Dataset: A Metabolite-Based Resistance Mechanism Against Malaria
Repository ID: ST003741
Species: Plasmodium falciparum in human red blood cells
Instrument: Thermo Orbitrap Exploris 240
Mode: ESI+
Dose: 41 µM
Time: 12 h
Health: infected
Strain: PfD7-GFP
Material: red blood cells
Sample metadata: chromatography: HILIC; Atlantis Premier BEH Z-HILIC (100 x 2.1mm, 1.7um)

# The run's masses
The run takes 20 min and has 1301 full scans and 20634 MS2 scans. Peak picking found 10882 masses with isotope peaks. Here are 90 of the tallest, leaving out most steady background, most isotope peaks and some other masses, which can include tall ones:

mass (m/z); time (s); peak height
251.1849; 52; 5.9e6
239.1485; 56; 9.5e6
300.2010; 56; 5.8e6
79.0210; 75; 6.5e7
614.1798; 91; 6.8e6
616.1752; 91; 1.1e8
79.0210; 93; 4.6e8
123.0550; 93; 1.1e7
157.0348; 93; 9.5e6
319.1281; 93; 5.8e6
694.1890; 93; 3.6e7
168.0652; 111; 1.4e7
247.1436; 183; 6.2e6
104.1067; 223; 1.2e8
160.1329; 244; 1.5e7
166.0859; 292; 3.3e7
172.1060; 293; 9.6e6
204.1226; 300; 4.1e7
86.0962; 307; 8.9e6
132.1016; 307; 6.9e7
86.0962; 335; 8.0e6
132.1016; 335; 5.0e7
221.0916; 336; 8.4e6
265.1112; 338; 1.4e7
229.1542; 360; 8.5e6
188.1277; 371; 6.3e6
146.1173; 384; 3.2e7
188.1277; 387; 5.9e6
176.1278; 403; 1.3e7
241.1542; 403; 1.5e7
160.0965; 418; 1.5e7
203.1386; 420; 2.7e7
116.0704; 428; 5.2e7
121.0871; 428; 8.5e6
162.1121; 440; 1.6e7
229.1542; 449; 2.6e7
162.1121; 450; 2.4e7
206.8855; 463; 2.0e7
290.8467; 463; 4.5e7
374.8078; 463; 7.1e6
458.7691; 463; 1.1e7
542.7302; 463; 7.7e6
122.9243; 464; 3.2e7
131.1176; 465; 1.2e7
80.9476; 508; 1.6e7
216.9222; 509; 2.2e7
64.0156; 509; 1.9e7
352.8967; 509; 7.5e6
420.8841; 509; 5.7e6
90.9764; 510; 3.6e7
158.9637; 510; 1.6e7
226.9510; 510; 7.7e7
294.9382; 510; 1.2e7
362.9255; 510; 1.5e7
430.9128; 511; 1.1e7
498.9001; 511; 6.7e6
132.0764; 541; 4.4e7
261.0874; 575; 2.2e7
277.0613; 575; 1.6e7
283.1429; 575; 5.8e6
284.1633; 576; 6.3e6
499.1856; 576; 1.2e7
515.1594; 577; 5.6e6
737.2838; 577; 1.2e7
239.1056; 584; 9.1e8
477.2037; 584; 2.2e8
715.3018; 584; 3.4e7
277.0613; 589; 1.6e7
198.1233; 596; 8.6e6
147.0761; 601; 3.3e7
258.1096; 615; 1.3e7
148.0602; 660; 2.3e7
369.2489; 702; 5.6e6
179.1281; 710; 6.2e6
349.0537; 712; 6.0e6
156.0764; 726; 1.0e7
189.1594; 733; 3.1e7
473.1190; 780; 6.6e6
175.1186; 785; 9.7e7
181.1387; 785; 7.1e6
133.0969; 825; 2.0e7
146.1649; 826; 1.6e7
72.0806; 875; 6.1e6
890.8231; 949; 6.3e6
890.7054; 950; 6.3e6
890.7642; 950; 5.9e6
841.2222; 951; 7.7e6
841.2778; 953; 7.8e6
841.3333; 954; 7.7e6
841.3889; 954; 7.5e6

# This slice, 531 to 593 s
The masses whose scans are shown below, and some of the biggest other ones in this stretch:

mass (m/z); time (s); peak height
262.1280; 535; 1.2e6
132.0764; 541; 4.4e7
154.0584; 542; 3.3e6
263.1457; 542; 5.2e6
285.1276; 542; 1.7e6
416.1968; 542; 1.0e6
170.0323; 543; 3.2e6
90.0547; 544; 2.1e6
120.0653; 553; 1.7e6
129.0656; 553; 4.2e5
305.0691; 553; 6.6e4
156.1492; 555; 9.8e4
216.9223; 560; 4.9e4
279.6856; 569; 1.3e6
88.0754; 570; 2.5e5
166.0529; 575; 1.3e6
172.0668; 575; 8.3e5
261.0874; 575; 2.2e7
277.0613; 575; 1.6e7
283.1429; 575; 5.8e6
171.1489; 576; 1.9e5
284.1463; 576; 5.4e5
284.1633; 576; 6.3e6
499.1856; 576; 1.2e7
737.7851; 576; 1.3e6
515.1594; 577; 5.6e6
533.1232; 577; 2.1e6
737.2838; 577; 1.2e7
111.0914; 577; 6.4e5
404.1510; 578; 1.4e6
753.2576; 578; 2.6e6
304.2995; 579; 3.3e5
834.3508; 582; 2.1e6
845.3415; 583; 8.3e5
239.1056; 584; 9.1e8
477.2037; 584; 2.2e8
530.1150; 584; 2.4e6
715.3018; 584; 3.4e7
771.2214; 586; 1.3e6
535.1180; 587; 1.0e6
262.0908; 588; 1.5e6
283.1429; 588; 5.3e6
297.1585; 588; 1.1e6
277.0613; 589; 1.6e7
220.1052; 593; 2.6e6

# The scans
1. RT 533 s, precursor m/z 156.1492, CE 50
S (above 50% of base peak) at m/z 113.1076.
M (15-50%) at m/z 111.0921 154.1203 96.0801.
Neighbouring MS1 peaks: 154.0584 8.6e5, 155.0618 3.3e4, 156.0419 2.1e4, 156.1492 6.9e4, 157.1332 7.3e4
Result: Ion C8H18N3+, likely [M+H]+ of C8H17N3; structure open.
Peaks: 96.0801: C6H10N+ loss of C2H8N2 | 111.0921: C6H11N2+ loss of C2H7N | 113.1076: C6H13N2+ loss of C2H5N

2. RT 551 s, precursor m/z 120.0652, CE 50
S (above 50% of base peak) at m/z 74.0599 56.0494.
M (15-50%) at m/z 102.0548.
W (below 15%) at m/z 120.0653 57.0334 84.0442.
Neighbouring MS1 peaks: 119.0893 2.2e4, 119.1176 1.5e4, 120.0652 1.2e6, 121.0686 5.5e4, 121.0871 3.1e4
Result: Ion C4H10NO3+, likely [M+H]+ of C4H9NO3; structure open.
Peaks: 56.0494: C3H6N+ loss of CH2O2 + H2O | 57.0334: C3H5O+ loss of CH5NO2 | 74.0599: C3H8NO+ loss of CH2O2 | 84.0442: C4H6NO+ loss of 2 H2O | 102.0548: C4H8NO2+ loss of H2O | 120.0653: C4H10NO3+ precursor
Chance of each structure for C4H9NO3 [M+H]+: threonine, CC(O)C(N)C(=O)O, p=0.16 | other, p=0.84

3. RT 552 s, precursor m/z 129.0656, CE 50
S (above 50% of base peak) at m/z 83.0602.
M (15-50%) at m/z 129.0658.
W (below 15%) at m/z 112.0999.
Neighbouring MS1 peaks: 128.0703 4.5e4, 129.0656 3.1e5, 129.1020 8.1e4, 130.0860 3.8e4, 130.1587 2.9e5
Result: Ion C5H9N2O2+, likely [M+H]+ of C5H8N2O2; structure open.
Peaks: 83.0602: C4H7N2+ loss of CH2O2 | 129.0658: C5H9N2O2+ precursor
Chance of each structure for C5H8N2O2 [M+H]+: 3-methyl-4,5-dihydro-1H-pyrazole-5-carboxylic acid, CC1=NNC(C(=O)O)C1, p=0.10 | 2-Amino-4-cyanobutanoic acid, N#CCCC(N)C(=O)O, p=0.06 | 2-methyl-4,5-dihydro-1H-imidazole-5-carboxylic acid, CC1=NCC(C(=O)O)N1, p=0.05 | 1,4,5,6-tetrahydropyridazine-6-carboxylic acid, O=C(O)C1CCC=NN1, p=0.04 | other, p=0.75

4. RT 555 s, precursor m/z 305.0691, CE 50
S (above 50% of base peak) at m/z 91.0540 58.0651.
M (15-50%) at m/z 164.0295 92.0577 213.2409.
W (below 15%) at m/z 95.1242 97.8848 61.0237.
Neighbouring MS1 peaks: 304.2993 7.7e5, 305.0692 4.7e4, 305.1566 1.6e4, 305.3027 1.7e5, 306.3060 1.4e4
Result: Fragments with one fitting formula: 91.0540 C7H7+, 58.0651 C3H8N+. No formula scored well. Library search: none. The spectrum may be mixed.

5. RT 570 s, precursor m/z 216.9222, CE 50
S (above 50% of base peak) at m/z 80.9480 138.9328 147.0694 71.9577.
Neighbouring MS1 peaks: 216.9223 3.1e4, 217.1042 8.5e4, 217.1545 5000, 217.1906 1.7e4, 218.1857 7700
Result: Reads as inorganic or metal-containing ion. The spectrum may be mixed.

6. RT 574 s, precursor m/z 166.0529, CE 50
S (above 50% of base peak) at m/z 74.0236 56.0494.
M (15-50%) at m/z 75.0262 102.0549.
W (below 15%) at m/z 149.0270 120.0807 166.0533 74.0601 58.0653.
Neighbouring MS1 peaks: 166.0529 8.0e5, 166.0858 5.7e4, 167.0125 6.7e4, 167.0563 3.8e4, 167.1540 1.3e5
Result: Level 2: Methionine sulfoxide | C5H11NO3S | [M+H]+ | CS(=O)CCC(N)C(=O)O.
Peaks: 56.0494: C3H6N+ | 74.0236: C2H4NO2+ loss of C3H8OS | 74.0601: C3H8NO+ loss of C2H4O2S | 102.0549: C4H8NO2+ loss of CH4OS | 149.0270: C5H9O3S+ loss of NH3 | 166.0533: C5H12NO3S+ precursor

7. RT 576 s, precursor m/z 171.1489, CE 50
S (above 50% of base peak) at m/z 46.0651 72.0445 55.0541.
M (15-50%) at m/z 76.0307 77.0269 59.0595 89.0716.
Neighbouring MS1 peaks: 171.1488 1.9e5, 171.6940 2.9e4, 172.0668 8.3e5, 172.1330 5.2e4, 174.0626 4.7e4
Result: Ion C9H19N2O+, likely [M+H]+ of C9H18N2O; structure open. Class: Organic carbonic acids and derivatives.
Peaks: 46.0651: C2H8N+ | 55.0541: C4H7+ | 59.0595: C2H7N2+ | 72.0445: C3H6NO+ loss of C6H13N | 76.0307: C6H4+• | 89.0716: C3H9N2O+ loss of C6H10
Chance of each structure for C9H18N2O [M+H]+: 3-Cyclohexyl-1,1-dimethylurea, CN(C)C(=O)NC1CCCCC1, p=0.30 | other, p=0.70

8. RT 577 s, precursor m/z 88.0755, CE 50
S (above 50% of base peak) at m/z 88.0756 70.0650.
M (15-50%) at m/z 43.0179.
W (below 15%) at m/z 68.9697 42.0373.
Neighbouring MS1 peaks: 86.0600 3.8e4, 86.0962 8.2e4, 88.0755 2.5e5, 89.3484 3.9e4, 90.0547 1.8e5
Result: Ion formula C4H10NO+; adduct and structure open. Possibly formed in the source.
Peaks: 43.0179: C2H3O+ loss of C2H7N | 70.0650: C4H8N+ loss of H2O | 88.0756: C4H10NO+ precursor

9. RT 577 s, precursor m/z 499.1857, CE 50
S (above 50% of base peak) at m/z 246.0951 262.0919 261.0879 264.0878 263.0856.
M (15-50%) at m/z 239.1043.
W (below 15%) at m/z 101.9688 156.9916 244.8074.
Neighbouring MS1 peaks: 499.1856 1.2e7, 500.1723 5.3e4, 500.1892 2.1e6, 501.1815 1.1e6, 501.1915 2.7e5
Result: Ion formula C16H36N4NaO8S2+; adduct and structure open. Another ion of the same compound would help confirm this.

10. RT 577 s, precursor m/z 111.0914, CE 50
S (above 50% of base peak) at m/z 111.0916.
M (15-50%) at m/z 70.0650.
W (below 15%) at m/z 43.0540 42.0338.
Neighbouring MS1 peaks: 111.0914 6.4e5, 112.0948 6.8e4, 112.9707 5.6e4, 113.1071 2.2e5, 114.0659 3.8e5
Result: Ion formula C6H11N2+; adduct and structure open.
Peaks: 42.0338: C2H4N+ loss of C4H7N | 43.0540: C3H7+ loss of C3H4N2 | 70.0650: C4H8N+ loss of C2H3N | 111.0916: C6H11N2+ precursor

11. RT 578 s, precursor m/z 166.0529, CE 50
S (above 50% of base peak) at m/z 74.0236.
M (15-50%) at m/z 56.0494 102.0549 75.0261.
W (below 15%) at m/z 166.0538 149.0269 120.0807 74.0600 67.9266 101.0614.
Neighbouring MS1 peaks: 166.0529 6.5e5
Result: C5H11NO3S, seen as [M+H]+. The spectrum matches Methionine sulfoxide, CS(=O)CCC(N)C(=O)O (MSI level 2).
Peaks: 56.0494: C3H6N+ | 74.0236: C2H4NO2+ loss of C3H8OS | 74.0600: C3H8NO+ loss of C2H4O2S | 102.0549: C4H8NO2+ loss of CH4OS | 149.0269: C5H9O3S+ loss of NH3 | 166.0538: C5H12NO3S+ precursor

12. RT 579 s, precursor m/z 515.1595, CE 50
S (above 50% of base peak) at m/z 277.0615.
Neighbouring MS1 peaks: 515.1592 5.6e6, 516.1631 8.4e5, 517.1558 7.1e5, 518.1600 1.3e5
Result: Ion formula C16H36KN4O8S2+; adduct and structure open. Another ion of the same compound would help confirm this.

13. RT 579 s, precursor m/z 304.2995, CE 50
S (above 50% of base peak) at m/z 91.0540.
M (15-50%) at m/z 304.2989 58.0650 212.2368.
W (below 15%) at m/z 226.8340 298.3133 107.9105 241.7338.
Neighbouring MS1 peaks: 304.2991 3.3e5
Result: Ion formula C21H38N+; adduct and structure open.
Peaks: 58.0650: C3H8N+ | 91.0540: C7H7+ | 212.2368: C14H30N+ loss of C7H8 | 304.2989: C21H38N+ precursor

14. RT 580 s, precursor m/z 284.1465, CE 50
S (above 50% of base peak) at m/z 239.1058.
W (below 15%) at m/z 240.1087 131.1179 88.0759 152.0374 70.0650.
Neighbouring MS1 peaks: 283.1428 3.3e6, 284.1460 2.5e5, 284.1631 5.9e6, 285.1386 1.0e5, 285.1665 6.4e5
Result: Fragments with one fitting formula: 131.1179 C6H15N2O+, 88.0759 C4H10NO+. No formula scored well. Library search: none. The spectrum may be mixed.

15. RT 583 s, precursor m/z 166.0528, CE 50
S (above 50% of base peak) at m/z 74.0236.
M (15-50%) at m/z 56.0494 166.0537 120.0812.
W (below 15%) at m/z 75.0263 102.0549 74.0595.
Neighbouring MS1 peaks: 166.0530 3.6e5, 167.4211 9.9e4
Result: Neutral formula C5H11NO3S ([M+H]+); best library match Methionine sulfoxide, SMILES CS(=O)CCC(N)C(=O)O.
Peaks: 56.0494: C3H6N+ | 74.0236: C2H4NO2+ loss of C3H8OS | 74.0595: C3H8NO+ loss of C2H4O2S | 102.0549: C4H8NO2+ loss of CH4OS | 166.0537: C5H12NO3S+ precursor

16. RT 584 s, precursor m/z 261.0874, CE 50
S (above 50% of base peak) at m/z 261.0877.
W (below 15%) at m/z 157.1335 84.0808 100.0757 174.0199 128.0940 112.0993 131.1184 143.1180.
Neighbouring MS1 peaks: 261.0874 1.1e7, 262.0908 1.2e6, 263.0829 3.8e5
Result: Comes out with scan 9, whose fragments include this mass, so it may be a piece formed before the scan. From this scan alone: [M+Na]+ of C8H18N2O4S: 4-(2-Hydroxyethyl)-1-piperazineethanesulfonic acid, O=S(=O)(O)CCN1CCN(CCO)CC1.
Peaks: 84.0808: C5H10N+ | 100.0757: C5H10NO+ | 131.1184: C6H15N2O+ | 143.1180: C7H15N2O+ | 157.1335: C8H17N2O+ | 174.0199: C4H9NNaO3S+ loss of C4H9NO | 261.0877: C8H18N2NaO4S+ precursor
Chance of each structure for C8H18N2O4S [M+Na]+: 4-(2-Hydroxyethyl)-1-piperazineethanesulfonic acid, O=S(=O)(O)CCN1CCN(CCO)CC1, p=0.98 | other, p=0.02

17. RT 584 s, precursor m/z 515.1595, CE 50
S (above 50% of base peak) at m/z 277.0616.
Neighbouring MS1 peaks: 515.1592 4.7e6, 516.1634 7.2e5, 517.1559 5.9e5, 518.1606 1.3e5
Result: Elutes with scan 16, and together they fit one molecule, C8H18N2O4S, as [M+Na]+ there and [2M+K]+ here. The ion is then C16H36KN4O8S2+.

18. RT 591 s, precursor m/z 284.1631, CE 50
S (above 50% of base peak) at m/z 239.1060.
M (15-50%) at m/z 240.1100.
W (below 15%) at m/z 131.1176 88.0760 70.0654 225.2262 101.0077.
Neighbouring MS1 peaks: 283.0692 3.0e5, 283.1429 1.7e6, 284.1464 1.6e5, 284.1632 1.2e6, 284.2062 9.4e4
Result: Neutral losses: C2H7N to 239.1060. Fragments with one fitting formula: 131.1176 C6H15N2O+, 88.0760 C4H10NO+, 70.0654 C4H8N+. No formula scored well. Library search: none.

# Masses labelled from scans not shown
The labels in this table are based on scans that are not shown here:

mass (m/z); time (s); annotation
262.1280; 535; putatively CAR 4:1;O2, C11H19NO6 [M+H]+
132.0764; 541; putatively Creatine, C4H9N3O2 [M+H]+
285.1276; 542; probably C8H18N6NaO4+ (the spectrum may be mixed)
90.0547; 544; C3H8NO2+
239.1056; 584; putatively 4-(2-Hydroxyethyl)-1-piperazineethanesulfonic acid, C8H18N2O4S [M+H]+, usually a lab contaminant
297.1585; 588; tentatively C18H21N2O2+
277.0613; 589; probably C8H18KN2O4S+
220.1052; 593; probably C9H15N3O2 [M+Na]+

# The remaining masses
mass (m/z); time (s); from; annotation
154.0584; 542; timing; probably [M+Na]+ of the molecule that gives 132.0764 (putatively Creatine)
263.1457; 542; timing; probably [2M+H]+ of the molecule that gives 132.0764 (putatively Creatine)
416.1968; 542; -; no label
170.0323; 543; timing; probably [M+K]+ of the molecule that gives 132.0764 (putatively Creatine)
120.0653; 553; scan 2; probably C4H9NO3 [M+H]+
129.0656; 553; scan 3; probably C5H8N2O2 [M+H]+
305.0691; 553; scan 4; no label
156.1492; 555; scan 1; probably C8H17N3 [M+H]+
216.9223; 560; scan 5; probably an inorganic or metal-containing ion
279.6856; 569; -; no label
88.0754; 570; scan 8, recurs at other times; C4H10NO+ (perhaps background, or a peak's tail)
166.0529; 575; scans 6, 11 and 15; putatively Methionine sulfoxide, C5H11NO3S [M+H]+
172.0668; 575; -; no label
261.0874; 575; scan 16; 4-(2-Hydroxyethyl)-1-piperazineethanesulfonic acid, C8H18N2O4S [M+Na]+, usually a lab contaminant
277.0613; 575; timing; probably [M+K]+ of the molecule that gives 261.0874 (C8H18N2O4S), usually a lab contaminant
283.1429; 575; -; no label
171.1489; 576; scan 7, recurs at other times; probably C9H18N2O [M+H]+ (perhaps background, or a peak's tail)
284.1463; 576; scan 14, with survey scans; probably an isotope peak of 283.1429
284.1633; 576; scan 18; no label
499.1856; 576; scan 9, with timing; probably [2M+Na]+ of the molecule that gives 261.0874 (C8H18N2O4S), usually a lab contaminant
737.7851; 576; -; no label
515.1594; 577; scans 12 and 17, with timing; probably [2M+K]+ of the molecule that gives 261.0874 (C8H18N2O4S), usually a lab contaminant
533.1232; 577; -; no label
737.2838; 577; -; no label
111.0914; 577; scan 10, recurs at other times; C6H11N2+ (perhaps background, or a peak's tail)
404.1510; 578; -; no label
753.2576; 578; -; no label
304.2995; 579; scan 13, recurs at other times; C21H38N+ (perhaps background, or a peak's tail)
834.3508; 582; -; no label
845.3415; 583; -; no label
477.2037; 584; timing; probably [2M+H]+ of the molecule that gives 239.1056 (C8H18N2O4S), usually a lab contaminant
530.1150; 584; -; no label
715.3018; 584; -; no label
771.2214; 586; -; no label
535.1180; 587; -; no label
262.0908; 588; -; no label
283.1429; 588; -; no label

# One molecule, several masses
- At 541 s, 4 masses probably come from one molecule, putatively Creatine (C4H9N3O2): 132.0764 [M+H]+, 154.0584 [M+Na]+, 170.0323 [M+K]+ and 263.1457 [2M+H]+.
- At 575 s, 4 masses probably come from one molecule, 4-(2-Hydroxyethyl)-1-piperazineethanesulfonic acid (C8H18N2O4S), usually a lab contaminant: 261.0874 [M+Na]+, 277.0613 [M+K]+, 499.1856 [2M+Na]+ and 515.1594 [2M+K]+.
- At 584 s, 2 masses probably come from one molecule, putatively 4-(2-Hydroxyethyl)-1-piperazineethanesulfonic acid (C8H18N2O4S), usually a lab contaminant: 239.1056 [M+H]+ and 477.2037 [2M+H]+.